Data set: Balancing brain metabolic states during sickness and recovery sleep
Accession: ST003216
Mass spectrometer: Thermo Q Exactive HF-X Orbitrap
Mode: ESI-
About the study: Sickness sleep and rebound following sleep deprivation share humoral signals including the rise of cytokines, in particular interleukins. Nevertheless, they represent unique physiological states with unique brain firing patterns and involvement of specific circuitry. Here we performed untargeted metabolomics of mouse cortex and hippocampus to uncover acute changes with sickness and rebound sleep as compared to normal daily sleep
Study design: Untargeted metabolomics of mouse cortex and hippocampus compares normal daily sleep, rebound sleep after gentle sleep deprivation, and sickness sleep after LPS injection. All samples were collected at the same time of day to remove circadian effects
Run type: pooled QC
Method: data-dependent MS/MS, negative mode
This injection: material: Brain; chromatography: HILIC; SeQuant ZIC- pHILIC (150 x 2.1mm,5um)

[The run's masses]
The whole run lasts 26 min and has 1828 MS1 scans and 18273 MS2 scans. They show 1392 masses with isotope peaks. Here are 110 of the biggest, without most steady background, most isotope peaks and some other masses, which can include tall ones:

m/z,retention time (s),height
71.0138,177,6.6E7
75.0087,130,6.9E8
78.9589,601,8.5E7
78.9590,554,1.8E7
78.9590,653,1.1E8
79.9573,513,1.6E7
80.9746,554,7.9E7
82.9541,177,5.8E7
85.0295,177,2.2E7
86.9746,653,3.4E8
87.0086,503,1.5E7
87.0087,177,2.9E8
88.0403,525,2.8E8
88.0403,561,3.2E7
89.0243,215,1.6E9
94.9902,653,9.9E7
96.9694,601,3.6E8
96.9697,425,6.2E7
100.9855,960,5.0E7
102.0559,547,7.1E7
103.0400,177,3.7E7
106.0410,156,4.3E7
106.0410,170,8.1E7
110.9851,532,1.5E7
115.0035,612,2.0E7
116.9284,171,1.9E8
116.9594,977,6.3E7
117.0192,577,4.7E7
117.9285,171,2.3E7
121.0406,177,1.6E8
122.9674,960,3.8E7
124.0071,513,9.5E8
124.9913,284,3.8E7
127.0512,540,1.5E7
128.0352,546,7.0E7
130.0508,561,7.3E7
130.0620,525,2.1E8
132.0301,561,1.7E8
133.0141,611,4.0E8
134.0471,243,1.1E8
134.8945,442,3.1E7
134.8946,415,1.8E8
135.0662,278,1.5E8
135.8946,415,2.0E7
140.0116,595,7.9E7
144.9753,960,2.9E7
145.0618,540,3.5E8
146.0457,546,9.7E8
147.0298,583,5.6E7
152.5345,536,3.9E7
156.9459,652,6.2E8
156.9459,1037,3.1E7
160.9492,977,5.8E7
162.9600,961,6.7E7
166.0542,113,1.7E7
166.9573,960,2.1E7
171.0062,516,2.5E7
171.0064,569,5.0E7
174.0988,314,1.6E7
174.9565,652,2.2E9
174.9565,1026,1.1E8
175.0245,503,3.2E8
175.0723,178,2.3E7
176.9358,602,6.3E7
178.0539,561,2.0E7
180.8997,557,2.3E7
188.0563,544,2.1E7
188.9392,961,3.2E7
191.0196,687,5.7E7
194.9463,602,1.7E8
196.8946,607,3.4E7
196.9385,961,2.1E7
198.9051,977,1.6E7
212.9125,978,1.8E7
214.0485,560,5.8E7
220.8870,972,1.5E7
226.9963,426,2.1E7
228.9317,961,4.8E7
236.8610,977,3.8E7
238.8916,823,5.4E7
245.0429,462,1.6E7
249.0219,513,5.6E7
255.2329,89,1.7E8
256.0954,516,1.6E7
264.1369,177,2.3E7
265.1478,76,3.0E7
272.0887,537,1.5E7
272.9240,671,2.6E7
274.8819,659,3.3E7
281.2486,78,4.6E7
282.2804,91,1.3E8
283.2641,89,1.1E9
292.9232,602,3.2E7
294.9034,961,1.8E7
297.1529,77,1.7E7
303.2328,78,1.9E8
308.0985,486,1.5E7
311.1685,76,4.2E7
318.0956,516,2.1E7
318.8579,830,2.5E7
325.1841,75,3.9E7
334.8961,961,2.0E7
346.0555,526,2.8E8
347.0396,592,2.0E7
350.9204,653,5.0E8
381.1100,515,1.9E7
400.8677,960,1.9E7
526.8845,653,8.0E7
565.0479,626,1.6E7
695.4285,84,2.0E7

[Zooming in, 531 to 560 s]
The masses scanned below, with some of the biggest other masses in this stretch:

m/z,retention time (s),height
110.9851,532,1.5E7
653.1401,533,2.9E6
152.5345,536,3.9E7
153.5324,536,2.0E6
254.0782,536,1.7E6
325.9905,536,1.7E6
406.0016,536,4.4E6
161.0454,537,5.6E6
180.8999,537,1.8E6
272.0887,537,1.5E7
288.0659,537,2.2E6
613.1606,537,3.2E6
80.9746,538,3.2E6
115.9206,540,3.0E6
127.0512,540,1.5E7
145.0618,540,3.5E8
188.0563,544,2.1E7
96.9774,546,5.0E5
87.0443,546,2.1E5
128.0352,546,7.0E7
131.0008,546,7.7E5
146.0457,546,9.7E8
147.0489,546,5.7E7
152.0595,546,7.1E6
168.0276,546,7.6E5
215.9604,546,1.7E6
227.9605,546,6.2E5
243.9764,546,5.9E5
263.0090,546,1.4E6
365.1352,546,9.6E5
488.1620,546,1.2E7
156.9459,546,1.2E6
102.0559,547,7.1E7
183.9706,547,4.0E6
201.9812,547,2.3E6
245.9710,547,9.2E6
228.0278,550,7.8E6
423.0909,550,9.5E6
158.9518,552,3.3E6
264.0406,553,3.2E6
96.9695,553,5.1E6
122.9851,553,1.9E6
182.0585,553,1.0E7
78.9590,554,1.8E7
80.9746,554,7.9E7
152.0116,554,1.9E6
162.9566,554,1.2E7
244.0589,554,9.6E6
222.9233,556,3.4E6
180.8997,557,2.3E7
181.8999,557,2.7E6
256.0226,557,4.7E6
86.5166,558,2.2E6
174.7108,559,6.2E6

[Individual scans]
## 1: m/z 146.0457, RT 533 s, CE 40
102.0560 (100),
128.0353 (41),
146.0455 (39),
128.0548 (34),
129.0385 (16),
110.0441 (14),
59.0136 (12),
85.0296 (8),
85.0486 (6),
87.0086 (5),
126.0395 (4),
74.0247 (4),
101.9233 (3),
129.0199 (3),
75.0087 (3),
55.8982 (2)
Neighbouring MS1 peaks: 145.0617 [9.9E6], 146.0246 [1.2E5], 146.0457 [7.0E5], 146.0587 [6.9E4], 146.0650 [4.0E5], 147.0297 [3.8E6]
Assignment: Composition C5H8NO4-; not identified further.

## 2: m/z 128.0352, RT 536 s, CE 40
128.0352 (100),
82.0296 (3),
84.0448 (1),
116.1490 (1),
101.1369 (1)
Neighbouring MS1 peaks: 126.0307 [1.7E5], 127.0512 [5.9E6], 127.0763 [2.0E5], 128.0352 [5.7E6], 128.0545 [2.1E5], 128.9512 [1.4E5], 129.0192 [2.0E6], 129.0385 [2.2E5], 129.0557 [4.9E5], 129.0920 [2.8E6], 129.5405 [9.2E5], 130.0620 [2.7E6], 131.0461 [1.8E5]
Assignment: Peaks explained: 84.0448 C4H6NO-, 82.0296 C4H4NO-. Composition C5H6NO3-; not identified further.

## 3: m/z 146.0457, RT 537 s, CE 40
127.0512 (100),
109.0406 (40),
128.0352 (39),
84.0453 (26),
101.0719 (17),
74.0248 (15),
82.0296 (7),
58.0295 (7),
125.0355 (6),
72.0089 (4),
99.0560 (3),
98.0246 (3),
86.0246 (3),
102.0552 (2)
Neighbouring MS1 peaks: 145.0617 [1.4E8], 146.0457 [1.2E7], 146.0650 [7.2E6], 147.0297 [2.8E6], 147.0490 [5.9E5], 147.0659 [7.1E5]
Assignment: Precursor loses H2O to 128.0352. Composition C5H8NO4-; not identified further.

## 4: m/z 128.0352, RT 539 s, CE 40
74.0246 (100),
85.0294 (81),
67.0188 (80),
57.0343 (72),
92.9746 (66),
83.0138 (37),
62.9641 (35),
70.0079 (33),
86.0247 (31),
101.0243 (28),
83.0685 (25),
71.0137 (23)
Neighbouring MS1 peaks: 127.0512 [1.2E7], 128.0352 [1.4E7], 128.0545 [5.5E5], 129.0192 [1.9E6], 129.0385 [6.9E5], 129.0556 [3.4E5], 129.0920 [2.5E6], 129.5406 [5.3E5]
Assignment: Composition C5H6NO3-; not identified further.

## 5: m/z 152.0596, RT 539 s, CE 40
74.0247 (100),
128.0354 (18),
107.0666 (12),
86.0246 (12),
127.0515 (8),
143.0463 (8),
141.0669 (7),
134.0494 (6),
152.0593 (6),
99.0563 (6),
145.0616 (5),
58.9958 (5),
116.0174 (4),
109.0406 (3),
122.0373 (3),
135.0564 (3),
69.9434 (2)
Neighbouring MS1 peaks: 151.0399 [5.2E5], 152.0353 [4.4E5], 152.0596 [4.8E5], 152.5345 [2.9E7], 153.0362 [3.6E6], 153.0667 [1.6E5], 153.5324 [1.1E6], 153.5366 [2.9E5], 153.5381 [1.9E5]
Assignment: Unknown. The spectrum may be mixed.

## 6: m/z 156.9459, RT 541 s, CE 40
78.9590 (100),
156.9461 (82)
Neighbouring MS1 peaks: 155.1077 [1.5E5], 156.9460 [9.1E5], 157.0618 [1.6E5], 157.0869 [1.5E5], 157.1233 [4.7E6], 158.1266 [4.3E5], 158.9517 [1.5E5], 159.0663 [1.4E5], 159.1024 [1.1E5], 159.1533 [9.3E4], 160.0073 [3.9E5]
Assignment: Composition CH3O5P2-; not identified further. This ion alone may not settle the call. The spectrum may be mixed.

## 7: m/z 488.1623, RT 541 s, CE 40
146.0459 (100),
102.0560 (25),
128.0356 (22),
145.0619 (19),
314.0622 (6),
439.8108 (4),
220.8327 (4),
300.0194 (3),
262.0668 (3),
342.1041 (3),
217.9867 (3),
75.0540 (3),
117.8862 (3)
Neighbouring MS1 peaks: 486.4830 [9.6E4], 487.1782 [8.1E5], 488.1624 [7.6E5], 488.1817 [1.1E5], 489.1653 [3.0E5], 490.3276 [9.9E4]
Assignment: Tentative formulas, best first: C27H23FN3O5- 0.31.

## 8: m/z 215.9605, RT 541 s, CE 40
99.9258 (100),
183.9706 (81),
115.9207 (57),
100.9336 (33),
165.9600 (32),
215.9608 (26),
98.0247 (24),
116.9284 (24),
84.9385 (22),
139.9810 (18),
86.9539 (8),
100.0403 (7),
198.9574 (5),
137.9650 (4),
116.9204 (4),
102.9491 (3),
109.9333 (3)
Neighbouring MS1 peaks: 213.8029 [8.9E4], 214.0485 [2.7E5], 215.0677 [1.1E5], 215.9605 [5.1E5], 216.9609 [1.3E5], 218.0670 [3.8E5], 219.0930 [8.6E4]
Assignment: Likely inorganic or metal-containing ion.

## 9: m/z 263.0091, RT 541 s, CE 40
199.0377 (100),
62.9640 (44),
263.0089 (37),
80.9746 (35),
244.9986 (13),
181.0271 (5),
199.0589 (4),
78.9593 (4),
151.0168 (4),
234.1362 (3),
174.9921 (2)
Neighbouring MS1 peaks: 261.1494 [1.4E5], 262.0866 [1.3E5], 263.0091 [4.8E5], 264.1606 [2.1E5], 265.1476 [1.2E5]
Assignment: Precursor loses H2O to 244.9986. Best ion formula, uncertain: C5H13O8P2-.

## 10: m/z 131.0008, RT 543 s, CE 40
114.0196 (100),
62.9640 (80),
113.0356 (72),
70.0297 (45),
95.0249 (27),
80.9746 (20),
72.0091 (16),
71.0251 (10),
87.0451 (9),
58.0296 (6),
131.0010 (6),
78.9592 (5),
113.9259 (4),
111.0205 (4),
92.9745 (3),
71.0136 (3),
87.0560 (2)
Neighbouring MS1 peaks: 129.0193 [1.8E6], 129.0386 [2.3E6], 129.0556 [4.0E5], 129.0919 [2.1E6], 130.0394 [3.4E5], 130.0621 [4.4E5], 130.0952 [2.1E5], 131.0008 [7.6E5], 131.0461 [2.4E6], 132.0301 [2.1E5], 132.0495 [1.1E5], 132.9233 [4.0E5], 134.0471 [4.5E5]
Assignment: Unassigned. The spectrum may be mixed.

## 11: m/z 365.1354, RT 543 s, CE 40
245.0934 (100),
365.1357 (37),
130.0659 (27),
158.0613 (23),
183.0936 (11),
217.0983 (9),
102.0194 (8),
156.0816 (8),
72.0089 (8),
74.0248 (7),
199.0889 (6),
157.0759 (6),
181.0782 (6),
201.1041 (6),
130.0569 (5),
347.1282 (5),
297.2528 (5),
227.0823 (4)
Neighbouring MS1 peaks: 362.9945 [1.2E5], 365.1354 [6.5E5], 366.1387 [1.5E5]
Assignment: [M-H]- of C17H22N2O7; a weak lead is Tryptophan 2-C-mannoside, NC(Cc1c(C2OC(CO)C(O)C(O)C2O)[nH]c2ccccc12)C(=O)O or something close to it.
Candidates for C17H22N2O7 [M-H]-, with the chance of each:
- Tryptophan 2-C-mannoside, NC(Cc1c(C2OC(CO)C(O)C(O)C2O)[nH]c2ccccc12)C(=O)O: 37%
- O=C(O)C1Cc2c([nH]c3ccccc23)C(C(O)C(O)C(O)C(O)CO)N1: 13%
- not listed: 50%

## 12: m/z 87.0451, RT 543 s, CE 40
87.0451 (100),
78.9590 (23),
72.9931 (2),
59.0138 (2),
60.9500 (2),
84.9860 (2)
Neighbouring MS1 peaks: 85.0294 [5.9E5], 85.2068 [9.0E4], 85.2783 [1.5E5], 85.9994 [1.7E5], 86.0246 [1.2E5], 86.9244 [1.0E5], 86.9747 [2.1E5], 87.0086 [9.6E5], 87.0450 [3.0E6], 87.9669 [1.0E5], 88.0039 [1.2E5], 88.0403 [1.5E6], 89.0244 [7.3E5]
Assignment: Likely formula C4H8O2 ([M-H]-, ion C4H7O2-).

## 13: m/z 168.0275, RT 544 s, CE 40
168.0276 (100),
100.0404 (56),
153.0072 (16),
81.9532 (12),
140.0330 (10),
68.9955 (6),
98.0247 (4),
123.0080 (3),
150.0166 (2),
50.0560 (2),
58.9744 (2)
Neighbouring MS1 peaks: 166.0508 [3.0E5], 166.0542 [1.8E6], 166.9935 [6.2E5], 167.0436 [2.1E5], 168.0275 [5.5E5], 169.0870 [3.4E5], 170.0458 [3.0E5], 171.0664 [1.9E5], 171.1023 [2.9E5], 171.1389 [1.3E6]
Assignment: Precursor loses CO to 140.0330. Probably not a sample metabolite as such: salt cluster ion, C5H7NO4Na-.

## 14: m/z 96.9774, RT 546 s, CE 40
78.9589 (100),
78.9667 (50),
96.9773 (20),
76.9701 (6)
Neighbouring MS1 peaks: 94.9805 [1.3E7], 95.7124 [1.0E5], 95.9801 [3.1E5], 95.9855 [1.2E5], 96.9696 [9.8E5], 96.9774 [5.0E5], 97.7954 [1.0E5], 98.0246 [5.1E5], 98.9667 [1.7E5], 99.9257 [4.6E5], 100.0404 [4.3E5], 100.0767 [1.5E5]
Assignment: Likely inorganic or metal-containing ion. The spectrum may be mixed.

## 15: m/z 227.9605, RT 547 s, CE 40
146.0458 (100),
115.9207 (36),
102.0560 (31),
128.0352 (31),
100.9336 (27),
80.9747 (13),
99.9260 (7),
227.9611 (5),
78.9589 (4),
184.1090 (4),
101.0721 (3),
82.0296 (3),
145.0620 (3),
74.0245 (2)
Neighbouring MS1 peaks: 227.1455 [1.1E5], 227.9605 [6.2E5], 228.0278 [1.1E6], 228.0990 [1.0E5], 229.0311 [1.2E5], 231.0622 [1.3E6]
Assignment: Likely metal adduct ion. The spectrum may be mixed.

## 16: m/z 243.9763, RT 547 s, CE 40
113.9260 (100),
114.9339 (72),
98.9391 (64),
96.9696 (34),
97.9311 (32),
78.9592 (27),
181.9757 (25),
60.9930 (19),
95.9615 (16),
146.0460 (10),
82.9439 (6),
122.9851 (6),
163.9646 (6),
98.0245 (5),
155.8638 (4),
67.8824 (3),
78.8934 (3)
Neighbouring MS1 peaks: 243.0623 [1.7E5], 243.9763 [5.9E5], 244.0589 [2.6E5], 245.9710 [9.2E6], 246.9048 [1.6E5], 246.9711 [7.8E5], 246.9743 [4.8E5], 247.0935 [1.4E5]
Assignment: Likely inorganic or metal-containing ion.

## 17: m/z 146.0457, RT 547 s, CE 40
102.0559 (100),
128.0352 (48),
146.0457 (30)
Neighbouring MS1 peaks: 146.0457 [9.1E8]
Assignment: Precursor loses H2O to 128.0352, CO2 to 102.0559. [M-H]- of C5H9NO4; a weak lead is glutamic acid, NC(CCC(=O)O)C(=O)O or something close to it.
Candidates for C5H9NO4 [M-H]-, with the chance of each:
- glutamic acid, NC(CCC(=O)O)C(=O)O: 48%
- threo-beta-Methylaspartic acid, CC(C(=O)O)C(N)C(=O)O: 10%
- 3-Aminopentanedioic acid, NC(CC(=O)O)CC(=O)O: 8%
- not listed: 34%

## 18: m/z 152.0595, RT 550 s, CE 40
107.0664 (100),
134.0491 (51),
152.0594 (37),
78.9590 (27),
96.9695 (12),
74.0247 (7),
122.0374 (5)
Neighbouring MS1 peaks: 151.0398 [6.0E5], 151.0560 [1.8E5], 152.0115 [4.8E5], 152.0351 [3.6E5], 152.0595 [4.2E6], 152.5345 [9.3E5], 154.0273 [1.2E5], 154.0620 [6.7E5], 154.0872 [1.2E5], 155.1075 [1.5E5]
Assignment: Precursor loses H2O to 134.0491.

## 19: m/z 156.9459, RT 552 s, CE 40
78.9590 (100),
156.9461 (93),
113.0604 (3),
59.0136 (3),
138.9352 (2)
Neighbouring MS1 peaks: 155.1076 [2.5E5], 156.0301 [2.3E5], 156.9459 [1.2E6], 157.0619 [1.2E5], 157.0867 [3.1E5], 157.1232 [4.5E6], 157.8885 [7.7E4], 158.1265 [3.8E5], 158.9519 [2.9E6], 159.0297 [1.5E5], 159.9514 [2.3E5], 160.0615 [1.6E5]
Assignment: Likely inorganic or metal-containing ion. The spectrum may be mixed.

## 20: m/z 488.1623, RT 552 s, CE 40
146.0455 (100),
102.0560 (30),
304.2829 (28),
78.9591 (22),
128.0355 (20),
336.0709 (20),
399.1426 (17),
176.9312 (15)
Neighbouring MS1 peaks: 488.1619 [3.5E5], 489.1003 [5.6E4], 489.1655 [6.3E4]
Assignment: Unassigned.

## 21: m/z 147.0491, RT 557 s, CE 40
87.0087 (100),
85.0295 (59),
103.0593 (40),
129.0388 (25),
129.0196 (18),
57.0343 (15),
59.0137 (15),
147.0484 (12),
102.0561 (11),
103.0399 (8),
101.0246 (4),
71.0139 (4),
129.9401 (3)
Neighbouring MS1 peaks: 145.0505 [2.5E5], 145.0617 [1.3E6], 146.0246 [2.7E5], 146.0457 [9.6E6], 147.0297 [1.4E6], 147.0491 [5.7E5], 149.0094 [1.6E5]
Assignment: Precursor loses CO2 to 103.0593. Likely glutamic acid, NC(CCC(=O)O)C(=O)O (C5H9NO4, [M-H]-). What was isolated is the M+1 isotope of that ion. The spectrum may be mixed.

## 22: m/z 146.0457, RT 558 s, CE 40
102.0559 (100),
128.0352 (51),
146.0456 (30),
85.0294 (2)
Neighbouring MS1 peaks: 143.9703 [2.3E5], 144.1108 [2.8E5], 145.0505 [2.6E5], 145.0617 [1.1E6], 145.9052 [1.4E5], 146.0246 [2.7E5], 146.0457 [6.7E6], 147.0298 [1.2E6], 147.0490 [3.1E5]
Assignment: Precursor loses H2O to 128.0352, CO2 to 102.0559. Assigned ions: 128.0352 C5H6NO3-, 102.0559 C4H8NO2-. Tentatively glutamic acid, NC(CCC(=O)O)C(=O)O (C5H9NO4, [M-H]-).
Candidates for C5H9NO4 [M-H]-, with the chance of each:
- glutamic acid, NC(CCC(=O)O)C(=O)O: 64%
- not listed: 36%

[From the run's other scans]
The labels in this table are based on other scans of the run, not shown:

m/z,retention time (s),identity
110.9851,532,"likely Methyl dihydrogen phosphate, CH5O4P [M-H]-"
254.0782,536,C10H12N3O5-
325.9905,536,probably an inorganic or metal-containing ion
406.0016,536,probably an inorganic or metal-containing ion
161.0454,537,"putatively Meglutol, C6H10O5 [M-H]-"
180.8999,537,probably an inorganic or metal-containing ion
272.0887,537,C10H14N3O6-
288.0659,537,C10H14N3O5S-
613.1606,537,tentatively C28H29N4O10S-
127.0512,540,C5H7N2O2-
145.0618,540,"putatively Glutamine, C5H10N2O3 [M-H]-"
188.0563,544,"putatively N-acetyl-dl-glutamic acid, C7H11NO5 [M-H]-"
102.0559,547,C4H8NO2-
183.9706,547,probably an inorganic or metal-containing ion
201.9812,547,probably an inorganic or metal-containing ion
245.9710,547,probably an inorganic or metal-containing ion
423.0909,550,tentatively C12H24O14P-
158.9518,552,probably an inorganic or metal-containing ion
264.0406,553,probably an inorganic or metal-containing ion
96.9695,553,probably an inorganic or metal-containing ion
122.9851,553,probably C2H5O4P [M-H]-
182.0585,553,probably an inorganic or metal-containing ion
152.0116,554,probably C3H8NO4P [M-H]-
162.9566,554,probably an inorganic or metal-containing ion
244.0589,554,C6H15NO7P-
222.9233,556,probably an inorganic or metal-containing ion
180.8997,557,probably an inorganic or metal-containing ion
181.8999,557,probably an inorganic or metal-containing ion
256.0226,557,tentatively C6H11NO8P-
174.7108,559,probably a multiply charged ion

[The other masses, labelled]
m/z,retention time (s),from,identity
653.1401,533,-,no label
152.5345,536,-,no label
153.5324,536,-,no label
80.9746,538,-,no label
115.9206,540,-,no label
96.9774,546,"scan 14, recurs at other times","probably an inorganic or metal-containing ion (perhaps background, or a peak's tail)"
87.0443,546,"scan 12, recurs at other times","probably C4H8O2 [M-H]- (perhaps background, or a peak's tail)"
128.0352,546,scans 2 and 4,C5H6NO3-
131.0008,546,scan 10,no label
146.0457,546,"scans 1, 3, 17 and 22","tentatively glutamic acid or an isomer, C5H9NO4 [M-H]-"
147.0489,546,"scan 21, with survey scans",probably an isotope peak of 146.0457
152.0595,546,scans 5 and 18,no label
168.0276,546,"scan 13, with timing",probably [M+Na-2H]- of the molecule that gives 146.0457 (tentatively glutamic acid or an isomer)
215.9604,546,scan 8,probably an inorganic or metal-containing ion
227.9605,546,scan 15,probably a metal adduct ion
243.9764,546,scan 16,probably an inorganic or metal-containing ion
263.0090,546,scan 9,tentatively C5H13O8P2-
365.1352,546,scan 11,"tentatively Tryptophan 2-C-mannoside or an isomer, C17H22N2O7 [M-H]-"
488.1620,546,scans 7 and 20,no label
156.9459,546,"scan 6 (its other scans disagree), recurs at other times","probably CH3O5P2- (the spectrum may be mixed) (perhaps background, or a peak's tail)"
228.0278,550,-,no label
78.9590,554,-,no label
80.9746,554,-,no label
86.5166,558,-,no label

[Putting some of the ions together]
- At 546 s, 2 masses probably come from one molecule, tentatively glutamic acid or an isomer (C5H9NO4): 146.0457 [M-H]- and 168.0276 [M+Na-2H]-.